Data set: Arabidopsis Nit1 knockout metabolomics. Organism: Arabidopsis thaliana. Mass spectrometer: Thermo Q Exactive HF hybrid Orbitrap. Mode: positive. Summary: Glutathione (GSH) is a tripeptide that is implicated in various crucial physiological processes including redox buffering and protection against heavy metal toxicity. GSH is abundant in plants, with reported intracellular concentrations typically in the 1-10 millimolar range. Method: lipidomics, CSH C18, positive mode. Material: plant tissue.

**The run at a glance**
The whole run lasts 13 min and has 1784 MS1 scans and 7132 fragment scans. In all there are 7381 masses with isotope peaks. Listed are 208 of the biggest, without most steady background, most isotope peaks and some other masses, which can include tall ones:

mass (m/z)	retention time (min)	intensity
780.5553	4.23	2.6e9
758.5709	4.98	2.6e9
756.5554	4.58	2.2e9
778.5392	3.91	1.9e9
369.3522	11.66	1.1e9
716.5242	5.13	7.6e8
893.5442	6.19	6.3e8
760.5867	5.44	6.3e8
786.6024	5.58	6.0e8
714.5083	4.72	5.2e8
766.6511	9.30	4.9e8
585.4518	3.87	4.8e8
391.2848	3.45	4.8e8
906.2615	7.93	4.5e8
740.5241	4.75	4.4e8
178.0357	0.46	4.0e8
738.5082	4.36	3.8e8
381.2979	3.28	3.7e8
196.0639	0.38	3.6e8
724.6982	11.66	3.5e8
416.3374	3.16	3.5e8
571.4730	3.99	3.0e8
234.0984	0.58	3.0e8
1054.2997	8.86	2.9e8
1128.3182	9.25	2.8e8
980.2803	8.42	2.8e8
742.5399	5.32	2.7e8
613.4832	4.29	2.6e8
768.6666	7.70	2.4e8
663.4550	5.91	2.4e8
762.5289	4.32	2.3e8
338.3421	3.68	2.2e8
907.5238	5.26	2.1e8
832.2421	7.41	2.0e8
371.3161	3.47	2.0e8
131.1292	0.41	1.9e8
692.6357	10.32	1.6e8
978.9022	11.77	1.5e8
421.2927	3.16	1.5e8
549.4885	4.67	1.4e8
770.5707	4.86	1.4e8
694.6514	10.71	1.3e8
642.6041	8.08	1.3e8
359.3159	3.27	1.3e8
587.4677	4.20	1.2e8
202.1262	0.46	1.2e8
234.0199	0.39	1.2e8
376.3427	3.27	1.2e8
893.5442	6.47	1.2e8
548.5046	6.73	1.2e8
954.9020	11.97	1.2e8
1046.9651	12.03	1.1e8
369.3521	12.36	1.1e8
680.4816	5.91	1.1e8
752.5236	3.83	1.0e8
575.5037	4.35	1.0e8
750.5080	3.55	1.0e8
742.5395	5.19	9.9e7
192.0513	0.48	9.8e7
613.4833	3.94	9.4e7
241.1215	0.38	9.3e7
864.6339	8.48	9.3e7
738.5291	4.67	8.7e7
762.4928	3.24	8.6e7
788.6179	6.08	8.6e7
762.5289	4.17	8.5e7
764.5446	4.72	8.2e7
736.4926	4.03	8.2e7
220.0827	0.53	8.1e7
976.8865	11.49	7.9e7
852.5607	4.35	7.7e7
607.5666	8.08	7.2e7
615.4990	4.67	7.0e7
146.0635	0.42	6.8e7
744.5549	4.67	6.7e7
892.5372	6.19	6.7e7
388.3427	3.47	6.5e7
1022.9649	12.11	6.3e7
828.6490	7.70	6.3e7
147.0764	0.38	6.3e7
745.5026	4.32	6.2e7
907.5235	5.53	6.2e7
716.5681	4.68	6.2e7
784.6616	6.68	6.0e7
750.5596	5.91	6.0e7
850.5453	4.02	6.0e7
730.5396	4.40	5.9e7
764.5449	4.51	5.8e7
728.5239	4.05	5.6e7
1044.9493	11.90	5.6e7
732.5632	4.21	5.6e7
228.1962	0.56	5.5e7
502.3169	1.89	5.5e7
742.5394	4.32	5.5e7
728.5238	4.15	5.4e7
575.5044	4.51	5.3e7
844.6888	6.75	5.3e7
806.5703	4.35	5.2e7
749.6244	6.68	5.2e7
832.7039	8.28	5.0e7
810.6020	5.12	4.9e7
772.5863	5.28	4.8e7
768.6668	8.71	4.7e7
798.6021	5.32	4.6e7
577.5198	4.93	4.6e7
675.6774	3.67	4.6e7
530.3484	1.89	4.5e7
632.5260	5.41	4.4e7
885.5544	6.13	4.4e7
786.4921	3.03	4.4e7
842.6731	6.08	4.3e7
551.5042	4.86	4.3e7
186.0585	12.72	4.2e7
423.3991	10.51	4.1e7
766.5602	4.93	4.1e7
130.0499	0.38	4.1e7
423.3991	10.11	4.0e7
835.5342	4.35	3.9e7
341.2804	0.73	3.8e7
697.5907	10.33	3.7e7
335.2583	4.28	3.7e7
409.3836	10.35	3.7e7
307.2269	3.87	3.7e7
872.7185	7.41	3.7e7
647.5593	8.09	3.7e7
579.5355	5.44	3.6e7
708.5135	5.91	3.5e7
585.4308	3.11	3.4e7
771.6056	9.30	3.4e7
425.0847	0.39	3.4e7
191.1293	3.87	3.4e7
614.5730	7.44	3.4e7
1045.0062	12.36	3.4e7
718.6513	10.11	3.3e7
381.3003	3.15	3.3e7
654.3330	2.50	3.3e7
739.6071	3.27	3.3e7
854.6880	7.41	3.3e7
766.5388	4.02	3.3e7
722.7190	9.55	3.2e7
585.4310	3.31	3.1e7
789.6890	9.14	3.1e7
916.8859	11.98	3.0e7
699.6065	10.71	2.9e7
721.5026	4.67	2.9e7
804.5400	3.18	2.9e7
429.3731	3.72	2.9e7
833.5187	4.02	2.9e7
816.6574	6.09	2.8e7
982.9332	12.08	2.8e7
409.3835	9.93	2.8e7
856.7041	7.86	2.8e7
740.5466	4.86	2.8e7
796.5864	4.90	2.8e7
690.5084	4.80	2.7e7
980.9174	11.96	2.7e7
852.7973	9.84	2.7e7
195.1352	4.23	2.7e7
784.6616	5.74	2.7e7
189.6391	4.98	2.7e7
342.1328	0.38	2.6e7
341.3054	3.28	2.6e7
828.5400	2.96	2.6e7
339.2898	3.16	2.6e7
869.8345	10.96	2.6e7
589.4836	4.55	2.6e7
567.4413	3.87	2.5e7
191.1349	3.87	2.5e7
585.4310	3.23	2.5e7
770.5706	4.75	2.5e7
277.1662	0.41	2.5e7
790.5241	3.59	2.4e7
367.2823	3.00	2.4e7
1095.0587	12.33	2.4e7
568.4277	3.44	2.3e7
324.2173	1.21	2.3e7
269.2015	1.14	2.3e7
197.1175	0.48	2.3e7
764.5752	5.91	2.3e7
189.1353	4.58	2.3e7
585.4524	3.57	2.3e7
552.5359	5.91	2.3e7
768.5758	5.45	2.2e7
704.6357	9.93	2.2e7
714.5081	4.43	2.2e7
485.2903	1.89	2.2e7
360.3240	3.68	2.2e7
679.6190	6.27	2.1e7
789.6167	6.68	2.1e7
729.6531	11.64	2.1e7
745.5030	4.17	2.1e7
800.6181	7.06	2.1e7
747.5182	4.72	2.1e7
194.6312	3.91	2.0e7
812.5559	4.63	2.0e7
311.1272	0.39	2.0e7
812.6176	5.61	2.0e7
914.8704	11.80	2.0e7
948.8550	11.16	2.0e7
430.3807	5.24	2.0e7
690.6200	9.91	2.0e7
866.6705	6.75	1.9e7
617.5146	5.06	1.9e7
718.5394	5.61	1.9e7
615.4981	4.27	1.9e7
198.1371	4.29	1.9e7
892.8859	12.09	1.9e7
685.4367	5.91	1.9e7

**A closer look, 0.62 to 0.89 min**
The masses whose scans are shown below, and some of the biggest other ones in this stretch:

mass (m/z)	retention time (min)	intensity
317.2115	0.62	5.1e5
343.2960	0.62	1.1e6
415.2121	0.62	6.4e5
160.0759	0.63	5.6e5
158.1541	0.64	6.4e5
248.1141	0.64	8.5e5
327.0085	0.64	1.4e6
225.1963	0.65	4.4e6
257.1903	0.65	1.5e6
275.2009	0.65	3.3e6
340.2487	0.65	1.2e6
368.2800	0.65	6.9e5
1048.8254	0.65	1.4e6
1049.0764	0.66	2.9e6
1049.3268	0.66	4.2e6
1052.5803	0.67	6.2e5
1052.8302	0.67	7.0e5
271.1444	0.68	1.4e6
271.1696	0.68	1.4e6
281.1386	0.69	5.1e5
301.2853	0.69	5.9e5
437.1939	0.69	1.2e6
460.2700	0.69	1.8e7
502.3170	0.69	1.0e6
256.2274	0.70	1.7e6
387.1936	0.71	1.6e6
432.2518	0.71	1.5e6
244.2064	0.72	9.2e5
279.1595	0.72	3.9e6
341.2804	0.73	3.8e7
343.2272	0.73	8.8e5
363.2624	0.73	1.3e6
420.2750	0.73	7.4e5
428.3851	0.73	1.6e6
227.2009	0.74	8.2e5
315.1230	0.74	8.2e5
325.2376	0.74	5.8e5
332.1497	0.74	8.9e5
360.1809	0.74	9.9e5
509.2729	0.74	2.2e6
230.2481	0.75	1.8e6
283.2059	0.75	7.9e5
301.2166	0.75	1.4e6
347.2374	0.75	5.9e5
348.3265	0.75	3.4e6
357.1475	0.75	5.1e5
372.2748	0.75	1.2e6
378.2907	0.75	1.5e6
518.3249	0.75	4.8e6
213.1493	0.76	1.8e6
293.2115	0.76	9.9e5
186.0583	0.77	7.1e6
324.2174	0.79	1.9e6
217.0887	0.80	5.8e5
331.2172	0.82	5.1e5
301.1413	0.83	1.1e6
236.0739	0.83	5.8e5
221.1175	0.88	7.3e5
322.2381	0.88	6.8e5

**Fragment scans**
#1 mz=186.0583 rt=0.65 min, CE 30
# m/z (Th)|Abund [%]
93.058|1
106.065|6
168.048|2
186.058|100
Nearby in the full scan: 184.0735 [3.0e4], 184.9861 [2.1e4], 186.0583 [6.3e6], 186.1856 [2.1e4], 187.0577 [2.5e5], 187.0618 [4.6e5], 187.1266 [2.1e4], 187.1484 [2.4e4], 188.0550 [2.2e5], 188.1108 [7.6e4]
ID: Ion formula probably C8H12NO2S+. This spectrum alone may not be enough to confirm it.
Peak assignments:
186.058 precursor
168.048 C8H10NOS+ (loss of H2O)
106.065 C7H8N+ (loss of CH4O2S)
93.058 C6H7N+•

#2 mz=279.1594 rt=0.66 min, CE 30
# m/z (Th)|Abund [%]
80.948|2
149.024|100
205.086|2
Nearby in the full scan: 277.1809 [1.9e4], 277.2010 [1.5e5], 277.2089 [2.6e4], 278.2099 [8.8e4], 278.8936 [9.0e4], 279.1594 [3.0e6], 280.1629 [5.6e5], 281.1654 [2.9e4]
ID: [M+H]+ of C16H22O4; a weak lead is Dibutyl phthalate, CCCCOC(=O)c1ccccc1C(=O)OCCCC or something close to it. Likely class: Benzene and substituted derivatives.
Candidates for C16H22O4 [M+H]+, with the chance of each:
Dibutyl phthalate, CCCCOC(=O)c1ccccc1C(=O)OCCCC 0.47
Diisobutyl phthalate, CC(C)COC(=O)c1ccccc1C(=O)OCC(C)C 0.04
Octyl hydrogen phthalate, CCCCCCCCOC(=O)c1ccccc1C(=O)O 0.04
not listed 0.45
Peak assignments:
149.024 C8H5O3+ (loss of C8H18O)

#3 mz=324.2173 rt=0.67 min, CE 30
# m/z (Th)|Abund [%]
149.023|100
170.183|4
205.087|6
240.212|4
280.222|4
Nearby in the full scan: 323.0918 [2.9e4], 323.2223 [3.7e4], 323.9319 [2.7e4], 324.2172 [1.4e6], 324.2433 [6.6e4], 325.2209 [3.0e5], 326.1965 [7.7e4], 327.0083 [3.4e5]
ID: Ion formula probably C18H30NO4+.
Peak assignments:
149.023 C8H5O3+

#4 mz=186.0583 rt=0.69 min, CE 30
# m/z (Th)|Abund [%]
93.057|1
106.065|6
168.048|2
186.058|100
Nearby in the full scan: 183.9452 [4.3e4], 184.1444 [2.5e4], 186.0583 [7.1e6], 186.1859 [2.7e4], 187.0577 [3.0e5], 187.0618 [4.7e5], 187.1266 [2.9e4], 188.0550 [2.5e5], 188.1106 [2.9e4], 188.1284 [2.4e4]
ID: Ion formula probably C8H12NO2S+. This spectrum alone may not be enough to confirm it.
Peak assignments:
186.058 precursor
168.048 C8H10NOS+ (loss of H2O)
106.065 C7H8N+ (loss of CH4O2S)
93.057 C6H7N+•

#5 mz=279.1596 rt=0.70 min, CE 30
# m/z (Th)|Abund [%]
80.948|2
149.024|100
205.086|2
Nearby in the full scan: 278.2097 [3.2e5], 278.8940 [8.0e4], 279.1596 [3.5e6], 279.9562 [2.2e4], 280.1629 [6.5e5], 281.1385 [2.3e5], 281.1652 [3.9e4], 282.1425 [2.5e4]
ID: [M+H]+ of C16H22O4; a weak lead is Dibutyl phthalate, CCCCOC(=O)c1ccccc1C(=O)OCCCC or something close to it. Likely class: Benzene and substituted derivatives.
Candidates for C16H22O4 [M+H]+, with the chance of each:
Dibutyl phthalate, CCCCOC(=O)c1ccccc1C(=O)OCCCC 0.47
Octyl hydrogen phthalate, CCCCCCCCOC(=O)c1ccccc1C(=O)O 0.05
Diisobutyl phthalate, CC(C)COC(=O)c1ccccc1C(=O)OCC(C)C 0.04
not listed 0.44
Peak assignments:
149.024 C8H5O3+ (loss of C8H18O)

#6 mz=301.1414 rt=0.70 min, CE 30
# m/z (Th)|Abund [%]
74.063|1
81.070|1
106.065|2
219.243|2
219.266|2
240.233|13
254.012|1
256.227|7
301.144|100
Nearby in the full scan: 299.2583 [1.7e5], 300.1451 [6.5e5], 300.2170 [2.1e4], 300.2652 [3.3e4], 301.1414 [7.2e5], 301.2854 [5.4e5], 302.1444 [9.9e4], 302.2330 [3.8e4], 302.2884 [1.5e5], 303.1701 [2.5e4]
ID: Fragments with one fitting formula: 106.065 C7H8N+, 81.070 C6H9+. No formula scored well. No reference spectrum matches.

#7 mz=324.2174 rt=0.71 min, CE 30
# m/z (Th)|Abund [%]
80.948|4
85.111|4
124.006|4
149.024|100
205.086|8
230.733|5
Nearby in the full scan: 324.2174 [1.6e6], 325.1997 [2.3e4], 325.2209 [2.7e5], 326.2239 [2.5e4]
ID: Ion C18H30NO4+, likely [M+NH4]+ of C18H26O4; structure open.
Candidates for C18H26O4 [M+NH4]+, with the chance of each:
1-O-butyl 2-O-hexyl benzene-1,2-dicarboxylate, CCCCCCOC(=O)c1ccccc1C(=O)OCCCC 0.12
not listed 0.88
Peak assignments:
149.024 C8H5O3+

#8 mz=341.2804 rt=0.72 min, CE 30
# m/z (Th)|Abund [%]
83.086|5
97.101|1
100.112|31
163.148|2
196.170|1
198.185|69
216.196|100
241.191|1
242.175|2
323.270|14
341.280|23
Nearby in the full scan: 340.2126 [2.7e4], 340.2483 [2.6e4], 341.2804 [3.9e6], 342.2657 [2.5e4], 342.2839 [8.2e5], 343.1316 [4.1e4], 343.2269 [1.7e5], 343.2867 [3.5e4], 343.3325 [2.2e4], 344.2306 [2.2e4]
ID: C19H36N2O3, seen as [M+H]+. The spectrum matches CUDA (internal standard), O=C(O)CCCCCCCCCCCN=C(O)NC1CCCCC1 (MSI level 2). Branching and double-bond position are not determined by this spectrum.
Peak assignments:
341.280 precursor
323.270 C19H35N2O2+ (loss of H2O)
242.175 C13H24NO3+ (loss of C6H13N)
241.191 C13H25N2O2+ (loss of C6H12O)
216.196 C12H26NO2+ (loss of C7H11NO)
198.185 C12H24NO+ (loss of C7H13NO2)
196.170 C12H22NO+ (loss of C7H15NO2)
163.148 C12H19+ (loss of C7H18N2O3)
100.112 C6H14N+
97.101 C7H13+
83.086 C6H11+

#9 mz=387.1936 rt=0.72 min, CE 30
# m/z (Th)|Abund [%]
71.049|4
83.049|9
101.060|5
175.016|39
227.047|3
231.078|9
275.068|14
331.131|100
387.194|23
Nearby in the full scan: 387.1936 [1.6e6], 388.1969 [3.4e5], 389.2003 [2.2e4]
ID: Ion formula probably C21H27N2O5+.

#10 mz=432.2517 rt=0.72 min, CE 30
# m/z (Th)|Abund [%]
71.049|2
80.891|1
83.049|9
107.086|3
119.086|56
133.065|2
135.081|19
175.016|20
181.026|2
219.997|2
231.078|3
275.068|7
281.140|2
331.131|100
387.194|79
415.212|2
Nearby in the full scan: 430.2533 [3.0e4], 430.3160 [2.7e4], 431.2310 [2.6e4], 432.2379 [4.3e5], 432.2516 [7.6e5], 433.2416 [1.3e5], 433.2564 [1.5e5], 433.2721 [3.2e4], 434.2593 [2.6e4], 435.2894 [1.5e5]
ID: Neutral losses: C2H7N to 387.194. Tentative formulas, best first: C21H39NO6P+ 0.84. Top candidate: [M+H]+ of C21H38NO6P. Under C21H39NO6P+: assigned product ions: 387.194 C19H32O6P+, 331.131 C15H24O6P+, 275.068 C11H16O6P+, 175.016 C6H8O4P+, 135.081 C9H11O+, 119.086 C9H11+, 83.049 C5H7O+. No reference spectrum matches.

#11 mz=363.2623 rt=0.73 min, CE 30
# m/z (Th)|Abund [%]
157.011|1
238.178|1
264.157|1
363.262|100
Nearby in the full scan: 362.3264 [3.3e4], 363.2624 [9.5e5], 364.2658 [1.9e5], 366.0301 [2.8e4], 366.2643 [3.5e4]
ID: Comes out with scan 8, and the two masses fit one molecule, C19H36N2O3, as [M+H]+ there and [M+Na]+ here. [M+Na]+ of C19H36N2O3; probably CUDA (internal standard), O=C(O)CCCCCCCCCCCNC(=O)NC1CCCCC1 or a near isomer.
Candidates for C19H36N2O3 [M+Na]+, with the chance of each:
CUDA (internal standard), O=C(O)CCCCCCCCCCCNC(=O)NC1CCCCC1 0.22
methyl 11-(cyclohexylcarbamoylamino)undecanoate, COC(=O)CCCCCCCCCCNC(=O)NC1CCCCC1 0.07
not listed 0.71
Peak assignments:
363.262 precursor
264.157 C13H23NNaO3+ (loss of C6H13N)
238.178 C12H25NNaO2+ (loss of C7H11NO)

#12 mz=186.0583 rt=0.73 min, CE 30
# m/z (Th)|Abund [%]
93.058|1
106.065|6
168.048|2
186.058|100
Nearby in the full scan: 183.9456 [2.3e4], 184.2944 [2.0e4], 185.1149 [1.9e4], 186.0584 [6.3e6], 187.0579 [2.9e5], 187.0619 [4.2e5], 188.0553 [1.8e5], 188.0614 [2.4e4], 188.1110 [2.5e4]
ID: Ion formula probably C8H12NO2S+. This spectrum alone may not be enough to confirm it.
Peak assignments:
186.058 precursor
168.048 C8H10NOS+ (loss of H2O)
106.065 C7H8N+ (loss of CH4O2S)
93.058 C6H7N+•

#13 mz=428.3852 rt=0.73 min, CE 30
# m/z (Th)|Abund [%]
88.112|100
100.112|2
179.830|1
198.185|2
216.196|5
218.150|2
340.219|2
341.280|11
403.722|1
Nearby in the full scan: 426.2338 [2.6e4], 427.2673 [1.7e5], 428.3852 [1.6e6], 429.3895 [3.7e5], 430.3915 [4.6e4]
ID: Formula only (level 4): C24H49N3O3, [M+H]+.
Peak assignments:
341.280 C19H37N2O3+ (loss of C5H13N)
216.196 C12H26NO2+
88.112 C5H14N+

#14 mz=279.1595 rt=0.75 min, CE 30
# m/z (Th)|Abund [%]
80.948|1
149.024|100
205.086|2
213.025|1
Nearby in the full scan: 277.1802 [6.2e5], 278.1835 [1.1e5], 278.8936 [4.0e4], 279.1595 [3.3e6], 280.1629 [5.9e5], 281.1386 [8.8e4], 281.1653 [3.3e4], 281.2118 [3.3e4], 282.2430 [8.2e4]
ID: [M+H]+ of C16H22O4; a weak lead is Dibutyl phthalate, CCCCOC(=O)c1ccccc1C(=O)OCCCC or something close to it. Likely class: Benzene and substituted derivatives.
Candidates for C16H22O4 [M+H]+, with the chance of each:
Dibutyl phthalate, CCCCOC(=O)c1ccccc1C(=O)OCCCC 0.48
not listed 0.52
Peak assignments:
149.024 C8H5O3+ (loss of C8H18O)

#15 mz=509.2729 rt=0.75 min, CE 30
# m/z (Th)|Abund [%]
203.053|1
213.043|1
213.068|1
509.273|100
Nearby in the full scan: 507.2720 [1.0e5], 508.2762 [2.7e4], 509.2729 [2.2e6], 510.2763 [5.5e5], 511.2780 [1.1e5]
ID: Ion formula probably C25H42NaO9+. This scan alone may not settle the call.
Peak assignments:
509.273 precursor
203.053 C6H12NaO6+

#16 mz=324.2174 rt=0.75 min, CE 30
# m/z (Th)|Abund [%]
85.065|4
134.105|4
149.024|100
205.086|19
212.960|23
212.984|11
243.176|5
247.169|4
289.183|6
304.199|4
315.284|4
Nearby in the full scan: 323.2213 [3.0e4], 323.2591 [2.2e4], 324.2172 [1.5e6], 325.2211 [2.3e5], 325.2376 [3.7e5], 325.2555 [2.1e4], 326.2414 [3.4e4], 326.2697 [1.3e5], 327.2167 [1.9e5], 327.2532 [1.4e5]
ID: Ion C18H30NO4+, likely [M+NH4]+ of C18H26O4; structure open. This scan alone may not settle the call.
Peak assignments:
247.169 C16H23O2+ (loss of C2H7NO2)
243.176 C17H23O+
149.024 C8H5O3+

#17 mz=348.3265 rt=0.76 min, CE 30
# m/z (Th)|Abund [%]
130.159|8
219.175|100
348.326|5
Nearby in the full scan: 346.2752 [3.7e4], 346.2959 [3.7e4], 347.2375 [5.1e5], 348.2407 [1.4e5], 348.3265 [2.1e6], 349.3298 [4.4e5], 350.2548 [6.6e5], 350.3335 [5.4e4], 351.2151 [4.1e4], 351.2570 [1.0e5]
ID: Ion formula C23H42NO+; adduct and structure open. Likely class: Benzene and substituted derivatives.
Peak assignments:
348.326 precursor
219.175 C15H23O+ (loss of C8H19N)
130.159 C8H20N+

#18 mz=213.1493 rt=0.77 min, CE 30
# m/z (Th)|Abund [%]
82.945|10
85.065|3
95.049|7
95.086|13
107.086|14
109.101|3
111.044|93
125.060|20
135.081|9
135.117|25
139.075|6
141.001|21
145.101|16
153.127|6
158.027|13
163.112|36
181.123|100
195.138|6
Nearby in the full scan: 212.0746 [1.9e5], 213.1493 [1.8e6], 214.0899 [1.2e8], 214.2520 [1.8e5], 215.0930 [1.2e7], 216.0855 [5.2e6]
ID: Ion C12H21O3+, likely [M+H]+ of C12H20O3; structure open.
Candidates for C12H20O3 [M+H]+, with the chance of each:
3-hexylidene-4-methoxy-5-methyloxolan-2-one, CCCCCC=C1C(=O)OC(C)C1OC 0.06
3-hexan-2-yl-4-(methoxymethyl)-2H-furan-5-one, CCCCC(C)C1=C(COC)C(=O)OC1 0.04
5-methoxy-3,4-dimethyl-5-pentylfuran-2-one, CCCCCC1(OC)OC(=O)C(C)=C1C 0.04
not listed 0.86
Peak assignments:
195.138 C12H19O2+ (loss of H2O)
181.123 C11H17O2+ (loss of CH4O)
163.112 C11H15O+
153.127 C10H17O+ (loss of C2H4O2)
145.101 C11H13+
139.075 C8H11O2+ (loss of C4H10O)
135.117 C10H15+ (loss of C2H6O3)
135.081 C9H11O+
125.060 C7H9O2+ (loss of C5H12O)
111.044 C6H7O2+ (loss of C6H14O)
107.086 C8H11+ (loss of C4H10O3)
95.086 C7H11+ (loss of C5H10O3)
95.049 C6H7O+ (loss of C6H14O2)

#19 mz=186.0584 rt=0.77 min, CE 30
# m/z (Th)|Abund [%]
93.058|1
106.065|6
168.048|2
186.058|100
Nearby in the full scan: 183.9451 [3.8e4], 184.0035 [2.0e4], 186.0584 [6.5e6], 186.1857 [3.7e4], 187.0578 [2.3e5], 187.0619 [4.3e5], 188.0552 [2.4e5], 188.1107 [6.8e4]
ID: Ion formula probably C8H12NO2S+. This spectrum alone may not be enough to confirm it.
Peak assignments:
186.058 precursor
168.048 C8H10NOS+ (loss of H2O)
106.065 C7H8N+ (loss of CH4O2S)
93.058 C6H7N+•

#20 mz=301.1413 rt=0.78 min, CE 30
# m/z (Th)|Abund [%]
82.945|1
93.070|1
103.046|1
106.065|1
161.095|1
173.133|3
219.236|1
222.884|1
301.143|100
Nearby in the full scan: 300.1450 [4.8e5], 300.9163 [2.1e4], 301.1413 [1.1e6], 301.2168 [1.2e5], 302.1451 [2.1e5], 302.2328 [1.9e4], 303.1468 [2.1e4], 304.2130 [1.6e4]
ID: Ion formula probably C16H22NaO4+. This scan alone may not settle the call.
Peak assignments:
301.143 precursor
173.133 C13H17+ (loss of C3H5NaO4)
161.095 C11H13O+ (loss of C5H9NaO3)
93.070 C7H9+

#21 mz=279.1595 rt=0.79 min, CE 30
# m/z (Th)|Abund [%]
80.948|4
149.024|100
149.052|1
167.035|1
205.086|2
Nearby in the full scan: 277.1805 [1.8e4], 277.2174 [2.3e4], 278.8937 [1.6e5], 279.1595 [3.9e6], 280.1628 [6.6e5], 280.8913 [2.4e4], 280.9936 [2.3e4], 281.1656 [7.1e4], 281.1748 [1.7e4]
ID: Ion C16H23O4+, likely [M+H]+ of C16H22O4; structure open.
Candidates for C16H22O4 [M+H]+, with the chance of each:
Dibutyl phthalate, CCCCOC(=O)c1ccccc1C(=O)OCCCC 0.41
Octyl hydrogen phthalate, CCCCCCCCOC(=O)c1ccccc1C(=O)O 0.03
not listed 0.56
Peak assignments:
149.024 C8H5O3+ (loss of C8H18O)

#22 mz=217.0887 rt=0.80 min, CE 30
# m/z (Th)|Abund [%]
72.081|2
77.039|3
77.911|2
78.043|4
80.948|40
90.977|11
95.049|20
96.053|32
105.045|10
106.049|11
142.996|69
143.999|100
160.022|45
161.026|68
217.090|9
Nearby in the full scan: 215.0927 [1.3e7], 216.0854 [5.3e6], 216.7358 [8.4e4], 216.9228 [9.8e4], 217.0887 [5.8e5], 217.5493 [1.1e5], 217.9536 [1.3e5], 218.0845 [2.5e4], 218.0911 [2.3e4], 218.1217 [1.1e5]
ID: Neutral losses: C4H8 to 161.026. Fragments with one fitting formula: 95.049 C6H7O+. No formula scored well. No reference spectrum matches.

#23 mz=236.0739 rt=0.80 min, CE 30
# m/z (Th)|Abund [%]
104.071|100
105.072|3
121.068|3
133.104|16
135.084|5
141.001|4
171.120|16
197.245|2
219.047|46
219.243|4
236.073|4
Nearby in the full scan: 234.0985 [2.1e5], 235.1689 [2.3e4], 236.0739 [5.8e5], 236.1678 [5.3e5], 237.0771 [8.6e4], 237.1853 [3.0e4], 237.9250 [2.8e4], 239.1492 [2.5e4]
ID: Ion formula probably C12H14NO2S+. Another ion of the same compound would help confirm this.
Peak assignments:
236.073 precursor
219.047 C12H11O2S+ (loss of NH3)

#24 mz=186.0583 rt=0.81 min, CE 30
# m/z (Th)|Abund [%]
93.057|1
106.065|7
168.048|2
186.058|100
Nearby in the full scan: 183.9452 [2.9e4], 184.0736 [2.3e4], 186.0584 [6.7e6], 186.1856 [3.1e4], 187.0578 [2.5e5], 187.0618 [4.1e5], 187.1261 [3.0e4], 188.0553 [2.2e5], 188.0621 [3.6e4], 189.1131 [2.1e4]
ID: Ion formula probably C8H12NO2S+. This spectrum alone may not be enough to confirm it.
Peak assignments:
186.058 precursor
168.048 C8H10NOS+ (loss of H2O)
106.065 C7H8N+ (loss of CH4O2S)
93.057 C6H7N+•

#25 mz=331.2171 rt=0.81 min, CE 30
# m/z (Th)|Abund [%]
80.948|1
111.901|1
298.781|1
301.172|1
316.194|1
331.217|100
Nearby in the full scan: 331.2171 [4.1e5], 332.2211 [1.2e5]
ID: Ion formula probably C23H27N2+.

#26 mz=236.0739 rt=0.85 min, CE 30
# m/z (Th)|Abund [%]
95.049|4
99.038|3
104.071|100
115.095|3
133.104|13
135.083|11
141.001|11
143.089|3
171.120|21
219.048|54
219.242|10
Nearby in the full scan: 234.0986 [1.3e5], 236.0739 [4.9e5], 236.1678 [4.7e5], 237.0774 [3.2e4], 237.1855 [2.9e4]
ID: Ion formula probably C12H14NO2S+. Another ion of the same compound would help confirm this.
Peak assignments:
219.048 C12H11O2S+ (loss of NH3)
141.001 C6H5O2S+ (loss of C6H9N)

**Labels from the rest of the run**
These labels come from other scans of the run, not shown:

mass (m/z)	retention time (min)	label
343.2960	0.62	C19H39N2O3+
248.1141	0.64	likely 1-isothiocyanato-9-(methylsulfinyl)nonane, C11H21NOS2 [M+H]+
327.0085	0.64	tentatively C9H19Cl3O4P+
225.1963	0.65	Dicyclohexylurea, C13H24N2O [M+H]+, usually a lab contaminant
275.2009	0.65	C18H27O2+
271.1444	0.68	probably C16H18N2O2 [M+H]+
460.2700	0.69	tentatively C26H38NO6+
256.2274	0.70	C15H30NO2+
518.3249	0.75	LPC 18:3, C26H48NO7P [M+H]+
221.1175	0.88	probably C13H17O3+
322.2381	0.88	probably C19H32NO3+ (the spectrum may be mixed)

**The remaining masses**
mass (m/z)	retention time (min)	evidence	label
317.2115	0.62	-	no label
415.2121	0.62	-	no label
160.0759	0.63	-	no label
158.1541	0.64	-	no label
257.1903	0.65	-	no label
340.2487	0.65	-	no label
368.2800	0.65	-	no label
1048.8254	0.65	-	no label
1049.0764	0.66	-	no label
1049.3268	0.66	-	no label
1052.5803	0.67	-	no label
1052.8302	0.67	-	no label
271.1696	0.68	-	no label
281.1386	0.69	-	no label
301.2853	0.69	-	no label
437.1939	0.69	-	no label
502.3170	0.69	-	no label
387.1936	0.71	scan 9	tentatively C21H27N2O5+
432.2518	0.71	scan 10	no label
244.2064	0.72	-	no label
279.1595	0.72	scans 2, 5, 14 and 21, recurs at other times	tentatively Dibutyl phthalate or an isomer, C16H22O4 [M+H]+, usually a lab contaminant (perhaps background, or a peak's tail)
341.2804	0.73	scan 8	putatively CUDA (internal standard) or an isomer, C19H36N2O3 [M+H]+, often an added standard
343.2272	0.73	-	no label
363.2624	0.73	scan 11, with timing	probably [M+Na]+ of the molecule that gives 341.2804 (putatively CUDA (internal standard) or an isomer), often an added standard
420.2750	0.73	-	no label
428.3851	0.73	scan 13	probably C24H49N3O3 [M+H]+
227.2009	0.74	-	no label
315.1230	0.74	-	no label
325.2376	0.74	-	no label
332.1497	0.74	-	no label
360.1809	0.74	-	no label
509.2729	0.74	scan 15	tentatively C25H42NaO9+
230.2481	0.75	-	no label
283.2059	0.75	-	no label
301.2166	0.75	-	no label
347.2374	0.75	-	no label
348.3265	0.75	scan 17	C23H42NO+
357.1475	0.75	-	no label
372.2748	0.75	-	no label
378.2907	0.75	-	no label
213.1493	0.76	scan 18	probably C12H20O3 [M+H]+
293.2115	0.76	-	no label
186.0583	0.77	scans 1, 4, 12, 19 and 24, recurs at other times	tentatively C8H12NO2S+ (perhaps background, or a peak's tail)
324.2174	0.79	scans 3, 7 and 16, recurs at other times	probably C18H26O4 [M+NH4]+ (perhaps background, or a peak's tail)
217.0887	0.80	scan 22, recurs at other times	no label (perhaps background, or a peak's tail)
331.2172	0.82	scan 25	tentatively C23H27N2+
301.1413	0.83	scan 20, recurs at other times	tentatively C16H22NaO4+ (perhaps background, or a peak's tail)
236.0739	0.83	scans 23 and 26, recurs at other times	tentatively C12H14NO2S+ (perhaps background, or a peak's tail)

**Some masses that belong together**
- At 0.73 min, 2 masses probably come from one molecule, putatively CUDA (internal standard) or an isomer (C19H36N2O3), often an added standard: 341.2804 [M+H]+ and 363.2624 [M+Na]+.